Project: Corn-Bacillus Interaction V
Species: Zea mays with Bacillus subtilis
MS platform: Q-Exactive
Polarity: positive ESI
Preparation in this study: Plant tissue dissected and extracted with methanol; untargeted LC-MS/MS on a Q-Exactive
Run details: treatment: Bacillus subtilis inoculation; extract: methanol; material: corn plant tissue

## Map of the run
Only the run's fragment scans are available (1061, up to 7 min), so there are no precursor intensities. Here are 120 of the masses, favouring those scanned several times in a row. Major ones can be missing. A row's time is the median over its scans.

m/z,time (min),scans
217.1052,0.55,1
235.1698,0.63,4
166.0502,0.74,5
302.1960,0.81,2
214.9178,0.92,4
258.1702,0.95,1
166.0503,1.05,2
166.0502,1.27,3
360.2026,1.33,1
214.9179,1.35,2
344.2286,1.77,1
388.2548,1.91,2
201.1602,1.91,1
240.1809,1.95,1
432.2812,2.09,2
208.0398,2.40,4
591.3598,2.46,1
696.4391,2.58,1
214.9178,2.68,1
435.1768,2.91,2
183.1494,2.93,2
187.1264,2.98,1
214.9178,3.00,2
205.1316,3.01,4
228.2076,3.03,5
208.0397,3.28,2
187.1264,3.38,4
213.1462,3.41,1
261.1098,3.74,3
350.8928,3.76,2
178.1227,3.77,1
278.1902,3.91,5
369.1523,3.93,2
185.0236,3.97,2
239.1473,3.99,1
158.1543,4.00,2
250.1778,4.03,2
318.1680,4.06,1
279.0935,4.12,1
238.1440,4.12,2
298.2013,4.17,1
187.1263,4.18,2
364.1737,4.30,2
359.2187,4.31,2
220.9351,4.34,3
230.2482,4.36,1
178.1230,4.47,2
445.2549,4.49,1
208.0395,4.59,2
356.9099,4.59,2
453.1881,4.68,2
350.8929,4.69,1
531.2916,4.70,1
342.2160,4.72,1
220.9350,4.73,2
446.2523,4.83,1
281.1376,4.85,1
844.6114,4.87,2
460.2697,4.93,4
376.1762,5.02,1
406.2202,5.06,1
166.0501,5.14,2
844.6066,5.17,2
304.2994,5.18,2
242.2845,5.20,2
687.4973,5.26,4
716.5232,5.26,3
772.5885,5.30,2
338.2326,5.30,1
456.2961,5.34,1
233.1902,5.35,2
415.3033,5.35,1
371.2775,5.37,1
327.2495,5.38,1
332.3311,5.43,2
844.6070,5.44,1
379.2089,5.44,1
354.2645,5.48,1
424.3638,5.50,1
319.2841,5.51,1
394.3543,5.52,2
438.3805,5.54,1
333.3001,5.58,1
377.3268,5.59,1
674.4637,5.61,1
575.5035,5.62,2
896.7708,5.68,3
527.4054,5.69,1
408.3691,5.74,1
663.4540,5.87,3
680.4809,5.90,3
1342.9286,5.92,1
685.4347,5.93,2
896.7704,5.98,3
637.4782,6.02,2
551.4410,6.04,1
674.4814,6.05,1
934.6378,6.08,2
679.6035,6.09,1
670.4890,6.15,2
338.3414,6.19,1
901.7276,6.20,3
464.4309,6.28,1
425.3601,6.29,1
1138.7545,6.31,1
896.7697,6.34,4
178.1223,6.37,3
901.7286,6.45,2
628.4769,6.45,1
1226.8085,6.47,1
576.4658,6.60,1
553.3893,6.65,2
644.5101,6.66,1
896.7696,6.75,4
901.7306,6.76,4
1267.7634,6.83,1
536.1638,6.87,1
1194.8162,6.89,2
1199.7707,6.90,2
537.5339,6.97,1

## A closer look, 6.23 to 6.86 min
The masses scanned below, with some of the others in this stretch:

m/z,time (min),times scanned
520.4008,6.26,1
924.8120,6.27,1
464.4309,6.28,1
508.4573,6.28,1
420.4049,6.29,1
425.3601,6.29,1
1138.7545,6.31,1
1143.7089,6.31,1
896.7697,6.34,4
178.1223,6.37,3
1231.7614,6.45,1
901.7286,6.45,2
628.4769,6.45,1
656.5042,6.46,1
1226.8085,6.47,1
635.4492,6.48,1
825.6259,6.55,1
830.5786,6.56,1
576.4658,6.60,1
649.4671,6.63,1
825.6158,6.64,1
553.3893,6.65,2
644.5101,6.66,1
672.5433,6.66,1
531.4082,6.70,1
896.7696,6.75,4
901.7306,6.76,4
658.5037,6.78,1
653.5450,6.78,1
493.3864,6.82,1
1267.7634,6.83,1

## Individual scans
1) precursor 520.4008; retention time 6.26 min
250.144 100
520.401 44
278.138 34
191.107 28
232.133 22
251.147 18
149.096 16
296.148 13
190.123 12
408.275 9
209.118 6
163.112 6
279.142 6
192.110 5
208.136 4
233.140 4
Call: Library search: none. Tentative formulas, best first: C28H58NO5S+, score 0.13.

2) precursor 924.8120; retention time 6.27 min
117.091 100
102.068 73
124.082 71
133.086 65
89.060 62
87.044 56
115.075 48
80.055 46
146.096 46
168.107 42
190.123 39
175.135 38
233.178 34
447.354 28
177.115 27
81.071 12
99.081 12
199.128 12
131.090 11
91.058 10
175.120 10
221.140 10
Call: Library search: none. No formula scored well.

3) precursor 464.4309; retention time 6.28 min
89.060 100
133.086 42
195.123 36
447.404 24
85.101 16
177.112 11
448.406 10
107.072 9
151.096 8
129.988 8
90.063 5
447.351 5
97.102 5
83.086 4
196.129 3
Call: Tentatively 2-[2-[2-(2-octadecoxyethoxy)ethoxy]ethoxy]ethanol, CCCCCCCCCCCCCCCCCCOCCOCCOCCOCCO or a related isomer (C26H54O5, [M+NH4]+). Likely class: Organooxygen compounds.
Assigned peaks: 447.404: C26H55O5+ (NH3 lost); 195.123: C8H19O5+; 151.096: C6H15O4+; 107.072: C4H11O3+; 97.102: C7H13+; 85.101: C6H13+

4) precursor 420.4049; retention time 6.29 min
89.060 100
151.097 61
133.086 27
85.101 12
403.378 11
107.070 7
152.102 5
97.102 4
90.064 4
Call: Tentatively 2-[2-(2-octadecoxyethoxy)ethoxy]ethanol, CCCCCCCCCCCCCCCCCCOCCOCCOCCO or a related isomer (C24H50O4, [M+NH4]+).
Assigned peaks: 403.378: C24H51O4+ (NH3 lost); 151.097: C6H15O4+; 107.070: C4H11O3+; 97.102: C7H13+; 85.101: C6H13+

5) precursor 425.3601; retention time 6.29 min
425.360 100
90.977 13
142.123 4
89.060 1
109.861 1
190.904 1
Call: Elutes with scan 4, and the two masses fit one molecule, C24H50O4, as [M+NH4]+ there and [M+Na]+ here. So this ion is probably C24H50NaO4+.

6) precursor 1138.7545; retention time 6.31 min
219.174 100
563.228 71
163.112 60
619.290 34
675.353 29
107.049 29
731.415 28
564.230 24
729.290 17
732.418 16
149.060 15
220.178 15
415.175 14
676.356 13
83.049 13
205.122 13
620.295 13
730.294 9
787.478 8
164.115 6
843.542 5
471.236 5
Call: Ion formula probably C69H104NO12+.
Chance of each structure for C69H100O12 [M+NH4]+: 0.11 CC(C)(C)c1cc(CCC(=O)OC(OC(=O)CCc2cc(C(C)(C)C)c(O)c(C(C)(C)C)c2)(OC(=O)CCc2cc(C(C)(C)C)c(O)c(C(C)(C)C)c2)OC(=O)CCc2cc(C(C)(C)C)c(O)c(C(C)(C)C)c2)cc(C(C)(C)C)c1O; 0.09 CC(C)(C)c1cc(CCC(=O)OCC(COC(=O)CCc2cc(C(C)(C)C)c(O)c(C(C)(C)C)c2)(COC(=O)CCc2cc(C(C)(C)C)c(O)c(C(C)(C)C)c2)COC(=O)CCc2cc(C(C)(C)C)c(O)c(C(C)(C)C)c2)ccc1O; 0.80 none of these
Assigned peaks: 843.542: C52H75O9+; 787.478: C48H67O9+; 732.418: C44H60O9+•; 731.415: C44H59O9+; 729.290: C41H45O12+; 675.353: C40H51O9+; 415.175: C23H27O7+; 219.174: C15H23O+; 205.122: C13H17O2+; 163.112: C11H15O+; 149.060: C9H9O2+; 107.049: C7H7O+; 83.049: C5H7O+

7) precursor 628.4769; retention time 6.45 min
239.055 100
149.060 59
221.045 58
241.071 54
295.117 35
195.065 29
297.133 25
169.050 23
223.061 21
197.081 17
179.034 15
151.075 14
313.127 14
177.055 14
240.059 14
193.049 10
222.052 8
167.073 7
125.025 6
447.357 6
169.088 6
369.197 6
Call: Ion formula probably C35H66NO8+.
Assigned peaks: 313.127: C15H21O7+; 297.133: C15H21O6+; 295.117: C15H19O6+; 241.071: C11H13O6+; 239.055: C11H11O6+; 223.061: C11H11O5+; 221.045: C11H9O5+; 197.081: C10H13O4+; 195.065: C10H11O4+; 193.049: C10H9O4+; 179.034: C9H7O4+; 177.055: C10H9O3+; 169.050: C8H9O4+; 151.075: C9H11O2+; 149.060: C9H9O2+; 125.025: C6H5O3+

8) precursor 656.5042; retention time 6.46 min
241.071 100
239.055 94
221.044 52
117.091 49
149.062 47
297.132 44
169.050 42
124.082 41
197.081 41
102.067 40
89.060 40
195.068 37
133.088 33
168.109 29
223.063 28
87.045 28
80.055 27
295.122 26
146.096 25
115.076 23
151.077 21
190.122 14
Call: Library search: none. No formula scored well.

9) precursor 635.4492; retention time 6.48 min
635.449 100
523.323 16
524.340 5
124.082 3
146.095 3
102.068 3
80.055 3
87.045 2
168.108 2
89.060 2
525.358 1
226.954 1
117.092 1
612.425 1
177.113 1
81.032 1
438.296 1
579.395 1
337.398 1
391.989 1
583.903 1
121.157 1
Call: C35H64NaO8+; most likely C35H64O8 as [M+Na]+. No structure assigned. A better scan would help confirm this.
Assigned peaks: 635.449: C35H64NaO8+ precursor; 523.323: C27H48NaO8+; 117.092: C6H13O2+; 87.045: C4H7O2+; 81.032: C3H6NaO+

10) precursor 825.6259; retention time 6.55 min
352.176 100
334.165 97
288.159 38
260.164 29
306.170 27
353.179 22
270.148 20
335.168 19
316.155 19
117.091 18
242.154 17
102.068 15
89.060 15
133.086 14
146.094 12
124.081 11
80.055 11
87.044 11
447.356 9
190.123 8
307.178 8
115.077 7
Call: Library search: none. No formula scored well.

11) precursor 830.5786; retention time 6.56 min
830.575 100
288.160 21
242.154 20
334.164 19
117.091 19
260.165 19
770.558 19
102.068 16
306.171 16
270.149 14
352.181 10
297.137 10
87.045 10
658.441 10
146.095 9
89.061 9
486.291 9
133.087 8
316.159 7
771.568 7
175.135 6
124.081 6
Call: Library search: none. No formula scored well. Mass differences fit C2H4O2 to 770.558.

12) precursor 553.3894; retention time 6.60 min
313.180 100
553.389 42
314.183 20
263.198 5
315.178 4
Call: C30H58NaO5S+; most likely C30H58O5S as [M+Na]+. No structure assigned.
Chance of each structure for C30H58O5S [M+Na]+: 0.37 Didodecyl 3,3'-sulphinylbispropionate, CCCCCCCCCCCCOC(=O)CC[S+]([O-])CCC(=O)OCCCCCCCCCCCC; 0.63 none of these
Assigned peaks: 553.389: C30H58NaO5S+ precursor; 313.180: C15H30NaO3S+; 263.198: C15H28NaO2+

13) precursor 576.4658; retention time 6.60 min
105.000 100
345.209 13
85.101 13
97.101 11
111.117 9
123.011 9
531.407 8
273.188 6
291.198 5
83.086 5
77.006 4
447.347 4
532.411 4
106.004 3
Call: C32H66NO5S+; most likely C32H62O5S as [M+NH4]+. No structure assigned.
Chance of each structure for C32H62O5S [M+NH4]+: 0.19 CCCCCCCCCCCCCCOC(=O)CCS(=O)CCC(=O)OCCCCCCCCCCCC (in silico); 0.81 none of these
Assigned peaks: 531.407: C30H59O5S+ (C2H7N lost); 291.198: C15H31O3S+; 273.188: C15H29O2S+; 123.011: C3H7O3S+; 111.117: C8H15+; 105.000: C3H5O2S+; 97.101: C7H13+; 85.101: C6H13+; 83.086: C6H11+; 77.006: C2H5OS+

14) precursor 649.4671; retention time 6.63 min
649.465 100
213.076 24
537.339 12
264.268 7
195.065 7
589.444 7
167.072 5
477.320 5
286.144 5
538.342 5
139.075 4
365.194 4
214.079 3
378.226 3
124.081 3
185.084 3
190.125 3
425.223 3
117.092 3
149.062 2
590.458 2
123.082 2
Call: C36H66NaO8+; most likely C36H66O8 as [M+Na]+. No structure assigned. A better scan would help confirm this.
Assigned peaks: 649.465: C36H66NaO8+ precursor; 590.458: C36H62O6+•; 589.444: C34H62NaO6+ (C2H4O2 lost); 537.339: C28H50NaO8+; 477.320: C26H46NaO6+; 365.194: C18H30NaO6+; 213.076: C10H13O5+; 195.065: C10H11O4+; 139.075: C8H11O2+; 117.092: C6H13O2+

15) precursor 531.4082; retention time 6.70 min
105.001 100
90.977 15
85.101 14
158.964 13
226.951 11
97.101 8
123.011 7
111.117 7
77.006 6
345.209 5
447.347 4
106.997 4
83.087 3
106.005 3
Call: Elutes with scan 12, and together they fit one molecule, C30H58O5S, as [M+Na]+ there and [M+H]+ here. So this ion is probably C30H59O5S+.
Chance of each structure for C30H58O5S [M+H]+: 0.20 Didodecyl 3,3'-sulphinylbispropionate, CCCCCCCCCCCCOC(=O)CC[S+]([O-])CCC(=O)OCCCCCCCCCCCC; 0.07 CCCCCCCCCCCCOC(=O)CCSCC(O)C(=O)OCCCCCCCCCCCC; 0.06 CCCCCCCCCCCCOC(=O)CCSCCC(=O)OCCCCCCCCCCCCO (in silico); 0.05 CCCCCCCCCCCCOC(=O)CCSCCC(=O)OCCCCCCC(O)CCCCC; 0.62 none of these
Assigned peaks: 447.347: C25H51O4S+ (C5H8O lost); 345.209: C18H33O4S+; 123.011: C3H7O3S+; 111.117: C8H15+; 105.001: C3H5O2S+; 97.101: C7H13+; 85.101: C6H13+; 77.006: C2H5OS+

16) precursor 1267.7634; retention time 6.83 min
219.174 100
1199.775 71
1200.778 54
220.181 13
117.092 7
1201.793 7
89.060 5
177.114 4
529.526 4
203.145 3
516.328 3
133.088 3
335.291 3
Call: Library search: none. No formula scored well.

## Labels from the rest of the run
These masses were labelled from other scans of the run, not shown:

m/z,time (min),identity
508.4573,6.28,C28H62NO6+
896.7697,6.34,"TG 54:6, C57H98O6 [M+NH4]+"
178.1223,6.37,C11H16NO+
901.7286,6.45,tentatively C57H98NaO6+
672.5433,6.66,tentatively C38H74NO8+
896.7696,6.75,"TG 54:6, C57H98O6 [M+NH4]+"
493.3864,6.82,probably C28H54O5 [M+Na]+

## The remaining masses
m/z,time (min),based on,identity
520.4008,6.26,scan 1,unlabelled
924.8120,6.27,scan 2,unlabelled
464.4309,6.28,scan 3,"tentatively 2-[2-[2-(2-octadecoxyethoxy)ethoxy]ethoxy]ethanol or an isomer, C26H54O5 [M+NH4]+, usually a lab contaminant"
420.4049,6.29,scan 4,"tentatively 2-[2-(2-octadecoxyethoxy)ethoxy]ethanol or an isomer, C24H50O4 [M+NH4]+, usually a lab contaminant"
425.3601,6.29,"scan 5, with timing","probably [M+Na]+ of the molecule that gives 420.4049 (tentatively 2-[2-(2-octadecoxyethoxy)ethoxy]ethanol or an isomer), usually a lab contaminant"
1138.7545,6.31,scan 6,tentatively C69H104NO12+
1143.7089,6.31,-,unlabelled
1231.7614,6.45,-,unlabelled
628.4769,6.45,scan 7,tentatively C35H66NO8+
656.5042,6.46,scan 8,unlabelled
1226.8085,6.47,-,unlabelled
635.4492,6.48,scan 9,probably C35H64O8 [M+Na]+
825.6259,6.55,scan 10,unlabelled
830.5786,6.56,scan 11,unlabelled
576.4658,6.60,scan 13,probably C32H62O5S [M+NH4]+
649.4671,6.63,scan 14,probably C36H66O8 [M+Na]+
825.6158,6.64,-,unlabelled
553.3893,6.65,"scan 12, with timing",probably [M+Na]+ of the molecule that gives 531.4082 (C30H58O5S)
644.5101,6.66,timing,probably [M+NH4]+ of the molecule that gives 649.4671 (C36H66O8)
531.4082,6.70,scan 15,probably C30H58O5S [M+H]+
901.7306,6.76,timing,probably [M+Na]+ of the molecule that gives 896.7696 (TG 54:6)
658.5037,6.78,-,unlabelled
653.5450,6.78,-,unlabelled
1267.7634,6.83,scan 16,unlabelled

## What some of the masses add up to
- At 6.29 min, 2 masses probably come from one molecule, tentatively 2-[2-(2-octadecoxyethoxy)ethoxy]ethanol or an isomer (C24H50O4), usually a lab contaminant: 420.4049 [M+NH4]+ and 425.3601 [M+Na]+.
- At 6.63 min, 2 masses probably come from one molecule, C36H66O8: 649.4671 [M+Na]+ and 644.5101 [M+NH4]+.
- At 6.70 min, 2 masses probably come from one molecule, C30H58O5S: 531.4082 [M+H]+ and 553.3893 [M+Na]+.
- At 6.75 min, 2 masses probably come from one molecule, TG 54:6 (C57H98O6): 896.7696 [M+NH4]+ and 901.7306 [M+Na]+.